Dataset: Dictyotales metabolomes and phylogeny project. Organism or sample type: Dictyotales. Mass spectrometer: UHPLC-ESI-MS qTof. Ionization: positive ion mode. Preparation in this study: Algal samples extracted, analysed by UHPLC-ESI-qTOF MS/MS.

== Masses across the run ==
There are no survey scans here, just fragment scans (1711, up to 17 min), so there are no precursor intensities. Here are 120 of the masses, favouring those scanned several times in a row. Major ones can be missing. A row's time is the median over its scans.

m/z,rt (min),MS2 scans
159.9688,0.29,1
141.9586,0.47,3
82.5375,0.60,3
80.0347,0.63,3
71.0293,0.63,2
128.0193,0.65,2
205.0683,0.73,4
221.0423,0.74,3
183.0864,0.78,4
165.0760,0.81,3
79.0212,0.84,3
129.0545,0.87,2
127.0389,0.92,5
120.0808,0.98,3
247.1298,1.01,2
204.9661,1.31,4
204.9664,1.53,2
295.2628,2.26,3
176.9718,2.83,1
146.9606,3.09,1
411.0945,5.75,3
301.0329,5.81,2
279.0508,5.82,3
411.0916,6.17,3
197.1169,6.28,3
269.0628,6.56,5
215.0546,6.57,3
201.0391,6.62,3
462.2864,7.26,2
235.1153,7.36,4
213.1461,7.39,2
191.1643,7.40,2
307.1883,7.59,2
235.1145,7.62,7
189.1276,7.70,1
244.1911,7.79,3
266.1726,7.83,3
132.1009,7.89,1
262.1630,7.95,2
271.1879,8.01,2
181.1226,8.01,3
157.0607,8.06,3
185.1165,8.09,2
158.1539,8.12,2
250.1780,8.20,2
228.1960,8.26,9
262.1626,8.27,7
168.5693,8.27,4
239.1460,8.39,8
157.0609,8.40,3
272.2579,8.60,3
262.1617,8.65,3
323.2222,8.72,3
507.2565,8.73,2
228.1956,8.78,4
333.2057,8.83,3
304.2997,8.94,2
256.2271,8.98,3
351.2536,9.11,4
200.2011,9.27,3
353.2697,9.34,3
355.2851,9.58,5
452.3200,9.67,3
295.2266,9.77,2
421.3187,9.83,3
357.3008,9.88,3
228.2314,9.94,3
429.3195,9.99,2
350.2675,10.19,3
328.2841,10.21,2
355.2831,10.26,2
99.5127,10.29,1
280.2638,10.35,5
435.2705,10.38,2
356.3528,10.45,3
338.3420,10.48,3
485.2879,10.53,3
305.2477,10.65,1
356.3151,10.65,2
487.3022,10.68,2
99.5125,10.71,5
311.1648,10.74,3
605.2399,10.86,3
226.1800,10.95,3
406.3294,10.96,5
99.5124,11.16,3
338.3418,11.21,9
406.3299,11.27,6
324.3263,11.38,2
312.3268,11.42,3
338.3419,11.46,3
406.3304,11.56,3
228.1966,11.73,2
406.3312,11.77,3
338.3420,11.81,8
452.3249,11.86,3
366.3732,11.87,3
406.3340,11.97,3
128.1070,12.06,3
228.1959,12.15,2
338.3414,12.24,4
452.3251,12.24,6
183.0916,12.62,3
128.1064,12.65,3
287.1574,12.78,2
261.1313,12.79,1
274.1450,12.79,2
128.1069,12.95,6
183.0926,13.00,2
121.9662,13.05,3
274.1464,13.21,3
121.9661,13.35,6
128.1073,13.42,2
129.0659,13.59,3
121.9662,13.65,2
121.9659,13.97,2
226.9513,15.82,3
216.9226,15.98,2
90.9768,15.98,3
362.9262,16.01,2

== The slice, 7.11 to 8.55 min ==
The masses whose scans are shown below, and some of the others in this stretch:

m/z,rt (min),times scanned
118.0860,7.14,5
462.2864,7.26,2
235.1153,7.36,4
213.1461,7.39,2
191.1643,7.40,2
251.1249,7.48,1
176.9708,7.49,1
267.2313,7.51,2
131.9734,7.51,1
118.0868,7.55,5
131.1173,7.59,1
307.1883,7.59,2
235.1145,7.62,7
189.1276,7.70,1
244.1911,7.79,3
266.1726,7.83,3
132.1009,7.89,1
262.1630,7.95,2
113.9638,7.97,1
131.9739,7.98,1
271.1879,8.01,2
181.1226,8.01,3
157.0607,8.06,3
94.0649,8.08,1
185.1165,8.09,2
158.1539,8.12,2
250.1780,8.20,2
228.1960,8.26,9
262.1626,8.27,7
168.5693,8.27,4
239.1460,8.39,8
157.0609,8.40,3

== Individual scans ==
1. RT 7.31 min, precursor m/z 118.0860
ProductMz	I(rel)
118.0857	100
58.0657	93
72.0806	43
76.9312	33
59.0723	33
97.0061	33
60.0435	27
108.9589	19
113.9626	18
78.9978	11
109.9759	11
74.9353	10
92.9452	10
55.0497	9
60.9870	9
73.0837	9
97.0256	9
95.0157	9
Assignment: Composition C5H12NO2+; not identified further. Confidence 1.00. Class: Carboxylic acids and derivatives.
Fragment ions: 118.0857 = precursor; 72.0806 = C4H10N+ (loss of CH2O2); 60.0435 = C2H6NO+ (loss of C3H6O); 58.0657 = C3H8N+ (loss of C2H4O2)

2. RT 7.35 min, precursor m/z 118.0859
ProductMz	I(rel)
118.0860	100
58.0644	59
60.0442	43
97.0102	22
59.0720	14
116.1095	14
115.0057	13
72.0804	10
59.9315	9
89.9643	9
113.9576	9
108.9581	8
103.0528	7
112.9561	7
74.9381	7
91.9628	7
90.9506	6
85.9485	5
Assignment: Composition C5H12NO2+; not identified further. Confidence 1.00.
Fragment ions: 118.0860 = precursor; 72.0804 = C4H10N+ (loss of CH2O2); 60.0442 = C2H6NO+ (loss of C3H6O); 58.0644 = C3H8N+ (loss of C2H4O2)

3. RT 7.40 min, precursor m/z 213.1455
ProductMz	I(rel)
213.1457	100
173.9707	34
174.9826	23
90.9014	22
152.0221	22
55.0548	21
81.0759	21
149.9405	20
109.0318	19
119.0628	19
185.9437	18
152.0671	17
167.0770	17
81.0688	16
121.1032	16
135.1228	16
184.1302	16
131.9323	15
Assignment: Composition C10H22NaO3+; not identified further. Another ion of the same compound would help confirm this. Much of the strong signal is not assigned to this ion.

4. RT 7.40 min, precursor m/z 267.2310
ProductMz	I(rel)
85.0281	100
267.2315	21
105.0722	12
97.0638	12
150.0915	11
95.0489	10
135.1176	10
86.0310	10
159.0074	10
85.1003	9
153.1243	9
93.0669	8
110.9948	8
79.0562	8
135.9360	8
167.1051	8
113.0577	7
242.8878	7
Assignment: Ion formula probably C17H31O2+. Confidence 0.87.
Fragment ions: 267.2315 = precursor; 135.1176 = C10H15+; 95.0489 = C6H7O+; 85.1003 = C6H13+; 85.0281 = C4H5O2+
Candidates for C17H30O2 [M+H]+, with the chance of each: Hydroprene, CCOC(=O)C=C(C)C=CCC(C)CCCC(C)C, p=46%; none of these, p=54%

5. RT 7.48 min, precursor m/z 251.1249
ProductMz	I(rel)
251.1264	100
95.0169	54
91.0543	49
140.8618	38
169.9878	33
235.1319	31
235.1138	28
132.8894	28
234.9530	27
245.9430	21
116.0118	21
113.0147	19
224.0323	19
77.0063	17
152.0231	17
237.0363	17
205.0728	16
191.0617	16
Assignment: Ion formula probably C12H20NaO4+. Much of the strong signal is not assigned to this ion.

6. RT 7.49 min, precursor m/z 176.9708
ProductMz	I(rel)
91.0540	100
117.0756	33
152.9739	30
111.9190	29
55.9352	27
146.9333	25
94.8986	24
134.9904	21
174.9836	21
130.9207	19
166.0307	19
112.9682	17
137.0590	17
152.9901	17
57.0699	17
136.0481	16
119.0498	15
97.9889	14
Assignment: No formula scored well. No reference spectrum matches.

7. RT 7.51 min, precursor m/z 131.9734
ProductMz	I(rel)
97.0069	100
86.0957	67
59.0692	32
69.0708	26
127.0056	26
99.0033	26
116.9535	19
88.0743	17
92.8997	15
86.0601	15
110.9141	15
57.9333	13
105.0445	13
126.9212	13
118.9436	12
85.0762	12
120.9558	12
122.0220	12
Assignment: No formula scored well. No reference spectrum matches.

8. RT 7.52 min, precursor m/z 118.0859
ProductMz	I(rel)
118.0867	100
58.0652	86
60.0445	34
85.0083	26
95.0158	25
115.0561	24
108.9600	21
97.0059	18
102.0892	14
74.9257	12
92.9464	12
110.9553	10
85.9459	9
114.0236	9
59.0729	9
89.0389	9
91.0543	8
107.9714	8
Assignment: Composition C5H12NO2+; not identified further.

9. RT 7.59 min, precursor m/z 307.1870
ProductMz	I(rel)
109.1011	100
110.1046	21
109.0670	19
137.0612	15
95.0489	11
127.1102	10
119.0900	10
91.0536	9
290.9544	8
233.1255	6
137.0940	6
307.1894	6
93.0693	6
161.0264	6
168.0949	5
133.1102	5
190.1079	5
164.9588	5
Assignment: By mass alone: 109.1011 C8H13+, 93.0693 C7H9+, 91.0536 C7H7+. No formula scored well. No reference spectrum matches.

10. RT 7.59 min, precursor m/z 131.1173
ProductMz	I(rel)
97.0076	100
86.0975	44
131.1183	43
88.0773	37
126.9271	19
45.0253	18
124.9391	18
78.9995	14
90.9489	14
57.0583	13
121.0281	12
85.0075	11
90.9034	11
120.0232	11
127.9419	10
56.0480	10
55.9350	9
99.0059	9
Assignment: Ion formula probably C6H15N2O+. Much of the strong signal is not assigned to this ion.

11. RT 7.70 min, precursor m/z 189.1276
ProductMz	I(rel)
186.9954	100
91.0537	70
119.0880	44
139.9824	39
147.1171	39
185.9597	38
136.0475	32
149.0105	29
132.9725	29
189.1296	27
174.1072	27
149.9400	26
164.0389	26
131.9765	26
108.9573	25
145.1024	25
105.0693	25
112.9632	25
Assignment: Ion formula probably C13H17O+. Much of the strong signal is not assigned to this ion.

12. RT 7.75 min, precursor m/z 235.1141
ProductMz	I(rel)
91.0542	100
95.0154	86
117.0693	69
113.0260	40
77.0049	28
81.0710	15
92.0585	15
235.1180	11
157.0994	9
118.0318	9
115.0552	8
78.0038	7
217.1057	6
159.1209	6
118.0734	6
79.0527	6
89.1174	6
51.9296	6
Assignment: By mass alone: 117.0693 C9H9+, 91.0542 C7H7+. No formula scored well. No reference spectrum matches.

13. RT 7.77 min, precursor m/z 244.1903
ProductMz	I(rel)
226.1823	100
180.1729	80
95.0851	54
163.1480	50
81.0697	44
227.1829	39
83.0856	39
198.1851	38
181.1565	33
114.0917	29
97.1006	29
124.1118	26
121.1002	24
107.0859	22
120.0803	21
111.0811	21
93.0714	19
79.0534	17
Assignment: C13H26NO3+; most likely C13H25NO3 as [M+H]+. No structure assigned. Confidence 0.93. Class: Fatty Acyls.
Fragment ions: 198.1851 = C12H24NO+ (loss of CH2O2); 163.1480 = C12H19+; 124.1118 = C8H14N+; 121.1002 = C9H13+; 120.0803 = C8H10N+; 114.0917 = C6H12NO+; 111.0811 = C7H11O+; 107.0859 = C8H11+; 97.1006 = C7H13+; 95.0851 = C7H11+; 83.0856 = C6H11+; 81.0697 = C6H9+; 79.0534 = C6H7+
Candidates for C13H25NO3 [M+H]+, with the chance of each: 13-amino-13-oxotridecanoic acid, NC(=O)CCCCCCCCCCCC(=O)O (in silico), p=21%; none of these, p=79%

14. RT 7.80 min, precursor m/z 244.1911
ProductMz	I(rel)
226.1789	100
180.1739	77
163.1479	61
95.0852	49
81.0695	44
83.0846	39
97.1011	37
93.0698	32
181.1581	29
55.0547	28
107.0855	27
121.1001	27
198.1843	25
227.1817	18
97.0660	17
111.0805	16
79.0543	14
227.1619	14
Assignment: Composition C13H26NO3+; not identified further. Confidence 1.00. Class: Fatty Acyls.
Fragment ions: 226.1789 = C13H24NO2+ (loss of H2O); 198.1843 = C12H24NO+ (loss of CH2O2); 181.1581 = C12H21O+ (loss of CH5NO2); 180.1739 = C12H22N+ (loss of CH2O2 + H2O); 163.1479 = C12H19+; 111.0805 = C7H11O+; 107.0855 = C8H11+; 97.1011 = C7H13+; 95.0852 = C7H11+; 93.0698 = C7H9+; 83.0846 = C6H11+; 81.0695 = C6H9+; 79.0543 = C6H7+; 55.0547 = C4H7+

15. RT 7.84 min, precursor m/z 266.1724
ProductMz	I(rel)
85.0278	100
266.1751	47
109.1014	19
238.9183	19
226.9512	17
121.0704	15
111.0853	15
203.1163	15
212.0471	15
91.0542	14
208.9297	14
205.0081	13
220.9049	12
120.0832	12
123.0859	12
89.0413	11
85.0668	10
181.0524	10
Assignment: Appears at about the same time as scan 13, and together they fit one molecule, C13H25NO3, as [M+H]+ there and [M+Na]+ here. So this ion is probably C13H25NNaO3+.

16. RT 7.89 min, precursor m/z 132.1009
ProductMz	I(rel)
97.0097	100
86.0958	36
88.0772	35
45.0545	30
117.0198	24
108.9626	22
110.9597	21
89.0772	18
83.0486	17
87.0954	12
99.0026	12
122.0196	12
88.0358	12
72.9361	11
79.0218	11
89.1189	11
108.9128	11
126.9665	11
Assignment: Ion formula probably C6H14NO2+. A better scan would help confirm this. Much of the strong signal is not assigned to this ion.

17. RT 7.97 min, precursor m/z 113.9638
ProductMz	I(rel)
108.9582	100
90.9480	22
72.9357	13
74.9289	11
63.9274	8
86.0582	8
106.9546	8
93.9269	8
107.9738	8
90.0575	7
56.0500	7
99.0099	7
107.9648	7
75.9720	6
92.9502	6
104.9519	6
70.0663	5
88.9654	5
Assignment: Likely inorganic or metal-containing ion. Confidence 0.65.

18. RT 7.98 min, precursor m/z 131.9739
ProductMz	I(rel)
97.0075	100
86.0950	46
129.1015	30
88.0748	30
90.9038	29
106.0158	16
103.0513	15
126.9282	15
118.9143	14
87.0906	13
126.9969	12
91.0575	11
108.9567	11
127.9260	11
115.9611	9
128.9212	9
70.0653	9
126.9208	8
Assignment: No formula scored well. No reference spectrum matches.

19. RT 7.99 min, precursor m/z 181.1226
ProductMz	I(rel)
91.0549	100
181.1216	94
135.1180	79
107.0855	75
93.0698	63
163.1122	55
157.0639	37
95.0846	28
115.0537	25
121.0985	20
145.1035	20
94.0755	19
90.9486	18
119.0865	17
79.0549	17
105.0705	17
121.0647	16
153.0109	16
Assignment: C11H17O2+; most likely C11H16O2 as [M+H]+. No structure assigned. Confidence 0.94.
Fragment ions: 181.1216 = precursor; 163.1122 = C11H15O+ (loss of H2O); 121.0647 = C8H9O+ (loss of C3H8O); 119.0865 = C9H11+ (loss of C2H6O2); 115.0537 = C9H7+; 107.0855 = C8H11+ (loss of C3H6O2); 105.0705 = C8H9+ (loss of C3H8O2); 95.0846 = C7H11+ (loss of C4H6O2); 93.0698 = C7H9+ (loss of C4H8O2); 91.0549 = C7H7+ (loss of C4H10O2); 79.0549 = C6H7+
Candidates for C11H16O2 [M+H]+, with the chance of each: Dihydroactinidiolide, CC1(C)CCCC2(C)OC(=O)C=C12, p=13%; none of these, p=87%

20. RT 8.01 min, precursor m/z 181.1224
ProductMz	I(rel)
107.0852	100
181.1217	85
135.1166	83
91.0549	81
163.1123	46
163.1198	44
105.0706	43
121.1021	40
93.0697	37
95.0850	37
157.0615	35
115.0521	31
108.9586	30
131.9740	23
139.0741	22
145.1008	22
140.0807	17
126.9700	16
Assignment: Composition C11H17O2+; not identified further. Confidence 1.00.
Fragment ions: 181.1217 = precursor; 163.1123 = C11H15O+ (loss of H2O); 145.1008 = C11H13+ (loss of 2 H2O); 135.1166 = C10H15+ (loss of CH2O2); 121.1021 = C9H13+ (loss of C2H4O2); 107.0852 = C8H11+ (loss of C3H6O2); 105.0706 = C8H9+ (loss of C3H8O2); 95.0850 = C7H11+ (loss of C4H6O2); 93.0697 = C7H9+ (loss of C4H8O2); 91.0549 = C7H7+ (loss of C4H10O2)

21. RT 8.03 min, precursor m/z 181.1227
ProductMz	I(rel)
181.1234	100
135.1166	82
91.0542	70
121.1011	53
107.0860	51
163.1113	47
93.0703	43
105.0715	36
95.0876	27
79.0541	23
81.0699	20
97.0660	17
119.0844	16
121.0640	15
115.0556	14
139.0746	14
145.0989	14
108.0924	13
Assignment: C11H17O2+; most likely C11H16O2 as [M+H]+. No structure assigned. Confidence 0.96.
Fragment ions: 181.1234 = precursor; 163.1113 = C11H15O+ (loss of H2O); 139.0746 = C8H11O2+ (loss of C3H6); 135.1166 = C10H15+ (loss of CH2O2); 121.1011 = C9H13+ (loss of C2H4O2); 121.0640 = C8H9O+ (loss of C3H8O); 107.0860 = C8H11+ (loss of C3H6O2); 93.0703 = C7H9+ (loss of C4H8O2); 91.0542 = C7H7+ (loss of C4H10O2); 81.0699 = C6H9+; 79.0541 = C6H7+
Candidates for C11H16O2 [M+H]+, with the chance of each: Dihydroactinidiolide, CC1(C)CCCC2(C)OC(=O)C=C12, p=14%; none of these, p=86%

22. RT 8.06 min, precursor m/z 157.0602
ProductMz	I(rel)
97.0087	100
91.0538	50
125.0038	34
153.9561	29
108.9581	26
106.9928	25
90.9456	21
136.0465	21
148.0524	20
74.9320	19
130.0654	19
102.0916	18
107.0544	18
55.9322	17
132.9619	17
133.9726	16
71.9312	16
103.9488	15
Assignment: Ion formula probably C6H9N2O3+. Much of the strong signal is not assigned to this ion.

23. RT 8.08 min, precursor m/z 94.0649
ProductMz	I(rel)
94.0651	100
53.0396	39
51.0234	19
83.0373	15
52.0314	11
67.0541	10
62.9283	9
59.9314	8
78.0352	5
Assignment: Ion formula probably C6H8N+. A better scan would help confirm this.

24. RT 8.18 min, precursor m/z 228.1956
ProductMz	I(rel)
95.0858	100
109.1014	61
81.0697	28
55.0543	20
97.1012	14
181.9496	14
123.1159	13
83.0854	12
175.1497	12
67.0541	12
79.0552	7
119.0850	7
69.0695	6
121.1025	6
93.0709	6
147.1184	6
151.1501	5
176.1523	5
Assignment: Composition C13H26NO2+; not identified further. Confidence 0.98.
Fragment ions: 123.1159 = C9H15+; 119.0850 = C9H11+; 109.1014 = C8H13+; 97.1012 = C7H13+; 95.0858 = C7H11+; 83.0854 = C6H11+; 81.0697 = C6H9+; 79.0552 = C6H7+; 69.0695 = C5H9+; 67.0541 = C5H7+; 55.0543 = C4H7+

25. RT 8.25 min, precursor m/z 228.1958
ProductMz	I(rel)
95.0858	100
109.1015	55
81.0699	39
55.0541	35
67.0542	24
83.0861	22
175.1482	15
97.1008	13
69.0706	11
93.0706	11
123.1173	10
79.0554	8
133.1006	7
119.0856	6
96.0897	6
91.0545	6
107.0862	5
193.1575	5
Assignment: Composition C13H26NO2+; not identified further. Confidence 1.00.
Fragment ions: 175.1482 = C13H19+ (loss of 2 H2O + NH3); 133.1006 = C10H13+; 123.1173 = C9H15+; 119.0856 = C9H11+; 109.1015 = C8H13+; 107.0862 = C8H11+; 97.1008 = C7H13+; 95.0858 = C7H11+; 93.0706 = C7H9+; 91.0545 = C7H7+; 83.0861 = C6H11+; 81.0699 = C6H9+; 69.0706 = C5H9+; 67.0542 = C5H7+; 55.0541 = C4H7+

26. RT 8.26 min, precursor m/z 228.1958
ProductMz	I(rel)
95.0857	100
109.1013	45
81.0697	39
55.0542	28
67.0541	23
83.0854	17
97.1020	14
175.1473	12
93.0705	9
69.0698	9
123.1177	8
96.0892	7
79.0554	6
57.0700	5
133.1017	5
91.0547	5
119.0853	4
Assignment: Composition C13H26NO2+; not identified further. Confidence 1.00. Class: Fatty Acyls.
Fragment ions: 175.1473 = C13H19+ (loss of 2 H2O + NH3); 133.1017 = C10H13+; 123.1177 = C9H15+; 119.0853 = C9H11+; 109.1013 = C8H13+; 97.1020 = C7H13+; 95.0857 = C7H11+; 93.0705 = C7H9+; 91.0547 = C7H7+; 83.0854 = C6H11+; 81.0697 = C6H9+; 69.0698 = C5H9+; 67.0541 = C5H7+; 57.0700 = C4H9+; 55.0542 = C4H7+

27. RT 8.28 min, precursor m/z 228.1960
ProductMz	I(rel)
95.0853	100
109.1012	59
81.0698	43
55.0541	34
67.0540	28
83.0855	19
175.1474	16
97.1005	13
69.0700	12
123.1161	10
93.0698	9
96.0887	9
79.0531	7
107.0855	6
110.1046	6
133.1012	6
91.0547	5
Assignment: Composition C13H26NO2+; not identified further. Confidence 1.00.
Fragment ions: 175.1474 = C13H19+ (loss of 2 H2O + NH3); 133.1012 = C10H13+; 123.1161 = C9H15+; 109.1012 = C8H13+; 107.0855 = C8H11+; 97.1005 = C7H13+; 95.0853 = C7H11+; 93.0698 = C7H9+; 91.0547 = C7H7+; 83.0855 = C6H11+; 81.0698 = C6H9+; 69.0700 = C5H9+; 67.0540 = C5H7+; 55.0541 = C4H7+

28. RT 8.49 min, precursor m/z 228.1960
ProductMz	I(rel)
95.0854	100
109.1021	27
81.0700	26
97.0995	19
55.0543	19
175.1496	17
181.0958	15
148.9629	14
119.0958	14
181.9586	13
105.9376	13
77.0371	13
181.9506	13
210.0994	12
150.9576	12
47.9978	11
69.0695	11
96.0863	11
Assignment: Composition C13H26NO2+; not identified further. Confidence 0.92.
Fragment ions: 109.1021 = C8H13+; 95.0854 = C7H11+; 81.0700 = C6H9+; 69.0695 = C5H9+; 55.0543 = C4H7+

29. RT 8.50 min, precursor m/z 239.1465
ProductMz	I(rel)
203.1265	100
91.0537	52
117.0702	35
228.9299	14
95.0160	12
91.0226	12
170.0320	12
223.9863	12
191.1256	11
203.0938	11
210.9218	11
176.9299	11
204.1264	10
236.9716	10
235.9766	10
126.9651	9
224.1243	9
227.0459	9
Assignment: Losses from the precursor: 2 H2O to 203.1265. By mass alone: 91.0537 C7H7+. No formula scored well. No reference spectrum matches.

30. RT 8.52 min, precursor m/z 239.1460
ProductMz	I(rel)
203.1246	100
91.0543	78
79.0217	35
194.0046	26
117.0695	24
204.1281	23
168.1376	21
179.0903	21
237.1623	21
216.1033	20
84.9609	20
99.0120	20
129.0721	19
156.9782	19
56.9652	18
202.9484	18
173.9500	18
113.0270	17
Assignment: Losses from the precursor: 2 H2O to 203.1246. By mass alone: 91.0543 C7H7+. No formula scored well. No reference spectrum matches.

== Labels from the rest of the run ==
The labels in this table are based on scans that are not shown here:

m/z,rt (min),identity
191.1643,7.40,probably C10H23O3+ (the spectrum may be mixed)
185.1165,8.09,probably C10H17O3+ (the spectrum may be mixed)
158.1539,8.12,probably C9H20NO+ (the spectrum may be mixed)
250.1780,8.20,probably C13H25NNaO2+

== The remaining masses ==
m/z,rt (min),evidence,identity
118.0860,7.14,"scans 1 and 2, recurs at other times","C5H12NO2+ (perhaps background, or a peak's tail)"
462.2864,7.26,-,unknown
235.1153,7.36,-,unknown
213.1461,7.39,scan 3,probably C10H22NaO3+ (the spectrum may be mixed)
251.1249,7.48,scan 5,tentatively C12H20NaO4+ (the spectrum may be mixed)
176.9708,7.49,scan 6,unknown
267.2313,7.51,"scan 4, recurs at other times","tentatively C17H31O2+ (perhaps background, or a peak's tail)"
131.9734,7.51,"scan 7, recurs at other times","unknown (perhaps background, or a peak's tail)"
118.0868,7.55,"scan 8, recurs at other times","probably C5H12NO2+ (perhaps background, or a peak's tail)"
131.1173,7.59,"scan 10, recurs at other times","tentatively C6H15N2O+ (the spectrum may be mixed) (perhaps background, or a peak's tail)"
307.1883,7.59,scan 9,unknown
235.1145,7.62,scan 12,unknown
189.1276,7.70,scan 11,tentatively C13H17O+ (the spectrum may be mixed)
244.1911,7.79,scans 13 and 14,probably C13H25NO3 [M+H]+
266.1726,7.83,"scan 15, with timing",probably [M+Na]+ of the molecule that gives 244.1911 (C13H25NO3)
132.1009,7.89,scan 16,tentatively C6H14NO2+ (the spectrum may be mixed)
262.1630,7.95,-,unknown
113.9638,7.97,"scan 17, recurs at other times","probably an inorganic or metal-containing ion (perhaps background, or a peak's tail)"
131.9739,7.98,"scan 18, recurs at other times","unknown (perhaps background, or a peak's tail)"
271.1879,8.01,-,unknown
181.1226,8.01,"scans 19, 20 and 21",probably C11H16O2 [M+H]+
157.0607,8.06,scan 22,tentatively C6H9N2O3+ (the spectrum may be mixed)
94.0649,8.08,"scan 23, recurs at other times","tentatively C6H8N+ (perhaps background, or a peak's tail)"
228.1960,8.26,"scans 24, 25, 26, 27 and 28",C13H26NO2+
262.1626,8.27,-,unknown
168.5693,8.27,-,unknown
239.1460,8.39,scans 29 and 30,unknown
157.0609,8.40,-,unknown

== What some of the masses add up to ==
- At 7.79 min, 2 masses probably come from one molecule, C13H25NO3: 244.1911 [M+H]+ and 266.1726 [M+Na]+.